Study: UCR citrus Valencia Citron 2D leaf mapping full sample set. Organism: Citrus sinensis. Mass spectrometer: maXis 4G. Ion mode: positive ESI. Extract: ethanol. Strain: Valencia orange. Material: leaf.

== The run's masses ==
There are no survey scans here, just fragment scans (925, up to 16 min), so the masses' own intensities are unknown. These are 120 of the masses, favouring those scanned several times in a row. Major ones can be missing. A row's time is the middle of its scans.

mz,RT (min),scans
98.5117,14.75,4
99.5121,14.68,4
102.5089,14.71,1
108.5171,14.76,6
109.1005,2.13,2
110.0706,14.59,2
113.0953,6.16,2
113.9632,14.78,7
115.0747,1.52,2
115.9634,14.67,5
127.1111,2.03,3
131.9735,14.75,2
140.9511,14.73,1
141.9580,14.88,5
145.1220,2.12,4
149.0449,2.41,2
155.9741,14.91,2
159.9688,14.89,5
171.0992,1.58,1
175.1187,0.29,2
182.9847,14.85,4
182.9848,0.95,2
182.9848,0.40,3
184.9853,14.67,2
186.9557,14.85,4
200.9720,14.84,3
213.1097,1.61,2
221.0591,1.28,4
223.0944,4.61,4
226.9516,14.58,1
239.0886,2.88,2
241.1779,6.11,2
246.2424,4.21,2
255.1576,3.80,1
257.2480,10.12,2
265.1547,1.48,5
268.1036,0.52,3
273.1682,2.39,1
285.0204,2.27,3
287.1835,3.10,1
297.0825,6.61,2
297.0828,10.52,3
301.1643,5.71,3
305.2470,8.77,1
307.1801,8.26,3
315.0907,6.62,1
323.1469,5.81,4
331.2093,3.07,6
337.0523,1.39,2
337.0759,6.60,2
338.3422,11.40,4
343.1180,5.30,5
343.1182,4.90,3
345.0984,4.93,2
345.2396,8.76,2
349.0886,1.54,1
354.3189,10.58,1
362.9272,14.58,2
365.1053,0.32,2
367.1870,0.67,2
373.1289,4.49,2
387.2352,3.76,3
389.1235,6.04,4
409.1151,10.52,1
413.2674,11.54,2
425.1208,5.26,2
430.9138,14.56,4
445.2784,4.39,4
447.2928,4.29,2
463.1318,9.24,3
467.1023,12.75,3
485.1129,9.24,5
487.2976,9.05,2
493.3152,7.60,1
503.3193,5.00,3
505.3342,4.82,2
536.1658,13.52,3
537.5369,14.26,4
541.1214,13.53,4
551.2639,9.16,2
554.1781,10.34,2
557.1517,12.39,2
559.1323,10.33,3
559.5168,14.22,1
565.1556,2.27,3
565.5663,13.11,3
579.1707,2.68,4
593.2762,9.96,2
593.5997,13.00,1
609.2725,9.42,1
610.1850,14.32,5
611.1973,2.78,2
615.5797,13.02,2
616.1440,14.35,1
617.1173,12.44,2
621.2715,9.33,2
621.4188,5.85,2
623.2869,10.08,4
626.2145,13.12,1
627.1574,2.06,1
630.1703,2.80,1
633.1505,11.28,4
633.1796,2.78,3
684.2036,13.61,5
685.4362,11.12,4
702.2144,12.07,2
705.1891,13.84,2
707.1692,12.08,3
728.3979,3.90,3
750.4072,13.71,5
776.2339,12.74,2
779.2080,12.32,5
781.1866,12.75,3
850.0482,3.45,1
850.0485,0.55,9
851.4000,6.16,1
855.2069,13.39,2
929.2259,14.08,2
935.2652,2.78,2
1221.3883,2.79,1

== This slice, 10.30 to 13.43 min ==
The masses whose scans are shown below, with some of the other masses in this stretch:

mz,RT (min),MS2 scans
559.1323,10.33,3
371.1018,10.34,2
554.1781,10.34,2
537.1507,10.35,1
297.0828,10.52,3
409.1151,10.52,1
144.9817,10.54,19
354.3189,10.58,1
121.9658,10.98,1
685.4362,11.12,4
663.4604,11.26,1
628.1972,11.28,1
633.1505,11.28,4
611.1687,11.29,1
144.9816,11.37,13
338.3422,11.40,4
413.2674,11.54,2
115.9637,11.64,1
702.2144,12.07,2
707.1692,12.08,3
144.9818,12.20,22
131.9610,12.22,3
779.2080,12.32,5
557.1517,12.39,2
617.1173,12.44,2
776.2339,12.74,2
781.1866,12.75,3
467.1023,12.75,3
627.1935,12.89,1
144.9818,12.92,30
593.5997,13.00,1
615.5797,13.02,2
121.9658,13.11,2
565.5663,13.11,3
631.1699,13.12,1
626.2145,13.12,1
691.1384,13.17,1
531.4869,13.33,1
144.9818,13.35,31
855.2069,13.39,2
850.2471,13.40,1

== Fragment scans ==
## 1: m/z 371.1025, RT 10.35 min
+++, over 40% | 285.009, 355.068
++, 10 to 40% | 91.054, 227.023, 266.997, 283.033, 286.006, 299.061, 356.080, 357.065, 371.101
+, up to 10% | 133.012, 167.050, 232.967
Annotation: Reads as siloxane background ion. Confidence 0.95.

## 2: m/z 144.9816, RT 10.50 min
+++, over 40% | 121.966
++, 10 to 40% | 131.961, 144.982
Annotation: Reads as inorganic or metal-containing ion. Confidence 0.80.

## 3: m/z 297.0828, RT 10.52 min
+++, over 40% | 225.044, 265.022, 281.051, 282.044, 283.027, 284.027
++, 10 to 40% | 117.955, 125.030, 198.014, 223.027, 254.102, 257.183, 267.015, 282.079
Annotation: Reads as siloxane background ion. This scan alone may not settle the call. Confidence 0.93.

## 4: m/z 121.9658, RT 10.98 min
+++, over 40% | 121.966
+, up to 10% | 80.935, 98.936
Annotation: Reads as inorganic or metal-containing ion. This scan alone may not settle the call. Confidence 0.62.

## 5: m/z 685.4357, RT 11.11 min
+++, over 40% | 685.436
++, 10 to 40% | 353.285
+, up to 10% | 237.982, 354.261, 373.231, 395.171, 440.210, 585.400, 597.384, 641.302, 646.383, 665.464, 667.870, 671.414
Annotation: Tentatively Tris(2,4-di-tert-butylphenyl)phosphate, CC(C)(C)c1ccc(OP(=O)(Oc2ccc(C(C)(C)C)cc2C(C)(C)C)Oc2ccc(C(C)(C)C)cc2C(C)(C)C)c(C(C)(C)C)c1 or a related isomer (C42H63O4P, [M+Na]+). Another ion of the same compound would help confirm this. Confidence 0.52.
Peaks: 353.285 C25H37O+; 395.171 C22H29NaO3P+; 585.400 C34H59NaO4P+; 671.414 C41H61NaO4P+ (CH2 lost); 685.436 C42H63NaO4P+ precursor

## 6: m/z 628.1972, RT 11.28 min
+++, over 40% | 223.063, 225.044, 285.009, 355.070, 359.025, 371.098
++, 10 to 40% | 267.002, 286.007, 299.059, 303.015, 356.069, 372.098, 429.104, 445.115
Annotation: Reads as siloxane background ion. Confidence 0.95.

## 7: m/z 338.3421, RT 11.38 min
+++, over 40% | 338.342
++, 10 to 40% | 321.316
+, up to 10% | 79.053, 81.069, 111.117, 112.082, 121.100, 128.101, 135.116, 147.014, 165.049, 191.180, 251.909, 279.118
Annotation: Best ion formula, uncertain: C22H44NO+.

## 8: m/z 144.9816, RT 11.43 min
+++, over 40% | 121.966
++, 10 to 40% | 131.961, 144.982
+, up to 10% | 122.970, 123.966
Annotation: Reads as inorganic or metal-containing ion. Confidence 0.80.

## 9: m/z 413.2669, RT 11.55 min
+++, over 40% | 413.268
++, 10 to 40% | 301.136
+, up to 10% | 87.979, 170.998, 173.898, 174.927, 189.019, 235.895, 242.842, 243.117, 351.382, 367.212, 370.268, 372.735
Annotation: The ion is C24H38NaO4+. This scan alone may not settle the call.

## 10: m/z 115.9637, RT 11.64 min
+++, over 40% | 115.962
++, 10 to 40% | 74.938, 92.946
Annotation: Reads as inorganic or metal-containing ion. This scan alone may not settle the call. Confidence 0.71.

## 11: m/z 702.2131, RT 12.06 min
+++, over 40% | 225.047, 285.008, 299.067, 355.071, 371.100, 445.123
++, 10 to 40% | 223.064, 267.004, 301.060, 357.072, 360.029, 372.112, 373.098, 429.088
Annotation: Reads as siloxane background ion. This scan alone may not settle the call. Confidence 0.93.

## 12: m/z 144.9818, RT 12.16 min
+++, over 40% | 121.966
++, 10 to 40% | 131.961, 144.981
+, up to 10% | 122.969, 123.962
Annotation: Reads as inorganic or metal-containing ion. Confidence 0.80.

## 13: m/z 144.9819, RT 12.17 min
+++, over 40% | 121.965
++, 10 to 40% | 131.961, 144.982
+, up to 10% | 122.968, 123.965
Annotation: Reads as inorganic or metal-containing ion. Confidence 0.80.

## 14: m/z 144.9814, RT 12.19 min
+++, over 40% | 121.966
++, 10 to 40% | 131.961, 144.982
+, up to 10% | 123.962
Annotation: Reads as inorganic or metal-containing ion. Confidence 0.80.

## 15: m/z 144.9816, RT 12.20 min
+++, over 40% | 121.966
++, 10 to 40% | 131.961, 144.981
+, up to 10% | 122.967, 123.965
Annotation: Reads as inorganic or metal-containing ion. Confidence 0.80.

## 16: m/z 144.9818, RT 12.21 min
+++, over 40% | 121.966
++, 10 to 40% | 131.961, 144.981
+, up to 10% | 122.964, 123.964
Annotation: Reads as inorganic or metal-containing ion. Confidence 0.80.

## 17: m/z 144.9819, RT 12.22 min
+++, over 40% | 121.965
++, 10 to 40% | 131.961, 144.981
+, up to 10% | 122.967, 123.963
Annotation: Reads as inorganic or metal-containing ion. Confidence 0.80.

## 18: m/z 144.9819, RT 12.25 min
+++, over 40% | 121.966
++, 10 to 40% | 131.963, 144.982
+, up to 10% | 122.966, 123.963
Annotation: Reads as inorganic or metal-containing ion. Confidence 0.80.

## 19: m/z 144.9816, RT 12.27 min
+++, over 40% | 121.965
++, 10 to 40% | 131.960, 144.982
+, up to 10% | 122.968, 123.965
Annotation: Reads as inorganic or metal-containing ion. Confidence 0.80.

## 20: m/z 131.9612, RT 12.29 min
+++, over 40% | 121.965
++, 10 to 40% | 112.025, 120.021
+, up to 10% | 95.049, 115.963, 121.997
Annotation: Reads as inorganic or metal-containing ion. This scan alone may not settle the call. Confidence 0.75.

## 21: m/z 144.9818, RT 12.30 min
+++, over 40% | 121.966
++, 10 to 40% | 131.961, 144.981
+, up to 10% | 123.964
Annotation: Reads as inorganic or metal-containing ion. Confidence 0.80.

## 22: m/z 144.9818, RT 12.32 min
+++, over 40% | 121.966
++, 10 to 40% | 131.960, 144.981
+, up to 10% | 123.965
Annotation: Reads as inorganic or metal-containing ion. Confidence 0.80.

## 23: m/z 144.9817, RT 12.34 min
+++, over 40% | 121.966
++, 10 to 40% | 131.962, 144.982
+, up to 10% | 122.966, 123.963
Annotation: Reads as inorganic or metal-containing ion. Confidence 0.80.

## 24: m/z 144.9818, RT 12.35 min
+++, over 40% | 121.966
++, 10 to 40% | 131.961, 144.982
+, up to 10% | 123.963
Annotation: Reads as inorganic or metal-containing ion. Confidence 0.80.

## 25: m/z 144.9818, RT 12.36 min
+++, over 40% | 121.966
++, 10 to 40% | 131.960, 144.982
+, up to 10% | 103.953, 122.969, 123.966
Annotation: Reads as inorganic or metal-containing ion. Confidence 0.80.

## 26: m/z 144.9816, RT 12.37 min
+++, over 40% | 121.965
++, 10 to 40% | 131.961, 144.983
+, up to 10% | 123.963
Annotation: Reads as inorganic or metal-containing ion. Confidence 0.80.

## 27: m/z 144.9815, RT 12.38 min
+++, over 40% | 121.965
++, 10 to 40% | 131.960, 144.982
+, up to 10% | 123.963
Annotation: Reads as inorganic or metal-containing ion. Confidence 0.80.

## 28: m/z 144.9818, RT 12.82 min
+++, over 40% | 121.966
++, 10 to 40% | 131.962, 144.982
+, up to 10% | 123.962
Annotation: Reads as inorganic or metal-containing ion. Confidence 0.80.

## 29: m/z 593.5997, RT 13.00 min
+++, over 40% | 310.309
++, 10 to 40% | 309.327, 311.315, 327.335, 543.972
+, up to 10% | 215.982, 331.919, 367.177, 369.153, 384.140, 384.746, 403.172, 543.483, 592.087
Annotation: Tentatively CCCCCCCCCCCCCCCCCC(=O)NCCNC(=O)CCCCCCCCCCCCCCCCC or a related isomer (C38H76N2O2, [M+H]+). Confidence 0.54.
Peaks: 309.327 C20H41N2+; 310.309 C20H40NO+; 327.335 C20H43N2O+

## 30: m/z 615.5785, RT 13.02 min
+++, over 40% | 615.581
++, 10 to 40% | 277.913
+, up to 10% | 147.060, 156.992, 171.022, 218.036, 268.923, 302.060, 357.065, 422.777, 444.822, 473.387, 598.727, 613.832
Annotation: Elutes with scan 29, and the two masses fit one molecule, C38H76N2O2, as [M+H]+ there and [M+Na]+ here. That would make the ion C38H76N2NaO2+.

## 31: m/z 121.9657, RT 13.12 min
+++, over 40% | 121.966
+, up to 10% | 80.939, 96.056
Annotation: Reads as inorganic or metal-containing ion. This scan alone may not settle the call. Confidence 0.59.

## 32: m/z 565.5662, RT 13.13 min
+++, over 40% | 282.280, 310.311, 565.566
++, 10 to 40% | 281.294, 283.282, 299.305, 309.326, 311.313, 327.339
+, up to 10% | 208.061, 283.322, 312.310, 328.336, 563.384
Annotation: Likely N-[2-(hexadecanoylamino)ethyl]octadecanamide, CCCCCCCCCCCCCCCCCC(=O)NCCNC(=O)CCCCCCCCCCCCCCC or a close isomer (C36H72N2O2, [M+H]+). Confidence 0.73. Likely class: Fatty Acyls.
Peaks: 281.294 C18H37N2+; 282.280 C18H36NO+; 299.305 C18H39N2O+; 309.326 C20H41N2+; 310.311 C20H40NO+; 565.566 C36H73N2O2+ precursor

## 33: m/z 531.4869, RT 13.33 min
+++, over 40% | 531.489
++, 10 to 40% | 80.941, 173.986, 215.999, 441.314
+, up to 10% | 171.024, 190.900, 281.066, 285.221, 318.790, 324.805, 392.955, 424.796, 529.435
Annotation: The ion is C32H64N2NaO2+. Another ion of the same compound would help confirm this.

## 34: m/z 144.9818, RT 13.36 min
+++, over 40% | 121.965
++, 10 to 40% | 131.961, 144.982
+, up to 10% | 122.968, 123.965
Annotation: Reads as inorganic or metal-containing ion. Confidence 0.80.

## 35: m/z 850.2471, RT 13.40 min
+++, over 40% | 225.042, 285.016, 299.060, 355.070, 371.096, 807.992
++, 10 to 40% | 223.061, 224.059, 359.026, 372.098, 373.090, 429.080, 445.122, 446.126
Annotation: Reads as siloxane background ion. Confidence 0.95.

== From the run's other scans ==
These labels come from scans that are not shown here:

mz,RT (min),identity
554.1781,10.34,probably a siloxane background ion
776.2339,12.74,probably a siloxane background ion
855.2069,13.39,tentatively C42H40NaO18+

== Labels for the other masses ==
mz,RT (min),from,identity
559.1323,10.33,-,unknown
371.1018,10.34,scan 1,probably a siloxane background ion
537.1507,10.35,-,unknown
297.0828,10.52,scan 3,probably a siloxane background ion
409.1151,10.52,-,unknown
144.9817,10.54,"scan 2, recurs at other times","probably an inorganic or metal-containing ion (perhaps background, or a peak's tail)"
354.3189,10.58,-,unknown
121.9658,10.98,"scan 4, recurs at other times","probably an inorganic or metal-containing ion (perhaps background, or a peak's tail)"
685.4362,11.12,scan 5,"tentatively Tris(2,4-di-tert-butylphenyl)phosphate or an isomer, C42H63O4P [M+Na]+, usually a lab contaminant"
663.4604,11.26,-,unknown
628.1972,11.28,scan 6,probably a siloxane background ion
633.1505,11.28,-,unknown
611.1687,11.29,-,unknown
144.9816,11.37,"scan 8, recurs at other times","probably an inorganic or metal-containing ion (perhaps background, or a peak's tail)"
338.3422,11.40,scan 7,tentatively C22H44NO+
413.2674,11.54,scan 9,probably C24H38NaO4+
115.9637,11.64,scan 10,probably an inorganic or metal-containing ion
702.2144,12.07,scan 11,probably a siloxane background ion
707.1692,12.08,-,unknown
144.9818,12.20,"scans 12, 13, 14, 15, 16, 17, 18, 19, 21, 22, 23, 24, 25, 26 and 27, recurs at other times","probably an inorganic or metal-containing ion (perhaps background, or a peak's tail)"
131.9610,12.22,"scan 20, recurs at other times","probably an inorganic or metal-containing ion (perhaps background, or a peak's tail)"
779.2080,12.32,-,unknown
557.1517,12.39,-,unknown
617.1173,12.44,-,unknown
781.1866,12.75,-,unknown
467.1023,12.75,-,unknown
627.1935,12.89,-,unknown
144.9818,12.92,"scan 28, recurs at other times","probably an inorganic or metal-containing ion (perhaps background, or a peak's tail)"
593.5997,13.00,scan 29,"tentatively CCCCCCCCCCCCCCCCCC(=O)NCCNC(=O)CCCCCCCCCCCCCCCCC or an isomer, C38H76N2O2 [M+H]+, usually a lab contaminant"
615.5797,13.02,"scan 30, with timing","probably [M+Na]+ of the molecule that gives 593.5997 (C38H76N2O2), usually a lab contaminant"
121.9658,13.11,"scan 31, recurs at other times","probably an inorganic or metal-containing ion (perhaps background, or a peak's tail)"
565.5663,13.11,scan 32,"likely N-[2-(hexadecanoylamino)ethyl]octadecanamide or an isomer, C36H72N2O2 [M+H]+, usually a lab contaminant"
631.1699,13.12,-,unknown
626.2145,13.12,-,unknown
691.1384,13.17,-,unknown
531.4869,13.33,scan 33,probably C32H64N2NaO2+
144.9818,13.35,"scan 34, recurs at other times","probably an inorganic or metal-containing ion (perhaps background, or a peak's tail)"
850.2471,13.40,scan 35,probably a siloxane background ion

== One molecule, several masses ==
- At 13.00 min, 2 masses probably come from one molecule, tentatively CCCCCCCCCCCCCCCCCC(=O)NCCNC(=O)CCCCCCCCCCCCCCCCC or an isomer (C38H76N2O2), usually a lab contaminant: 593.5997 [M+H]+ and 615.5797 [M+Na]+.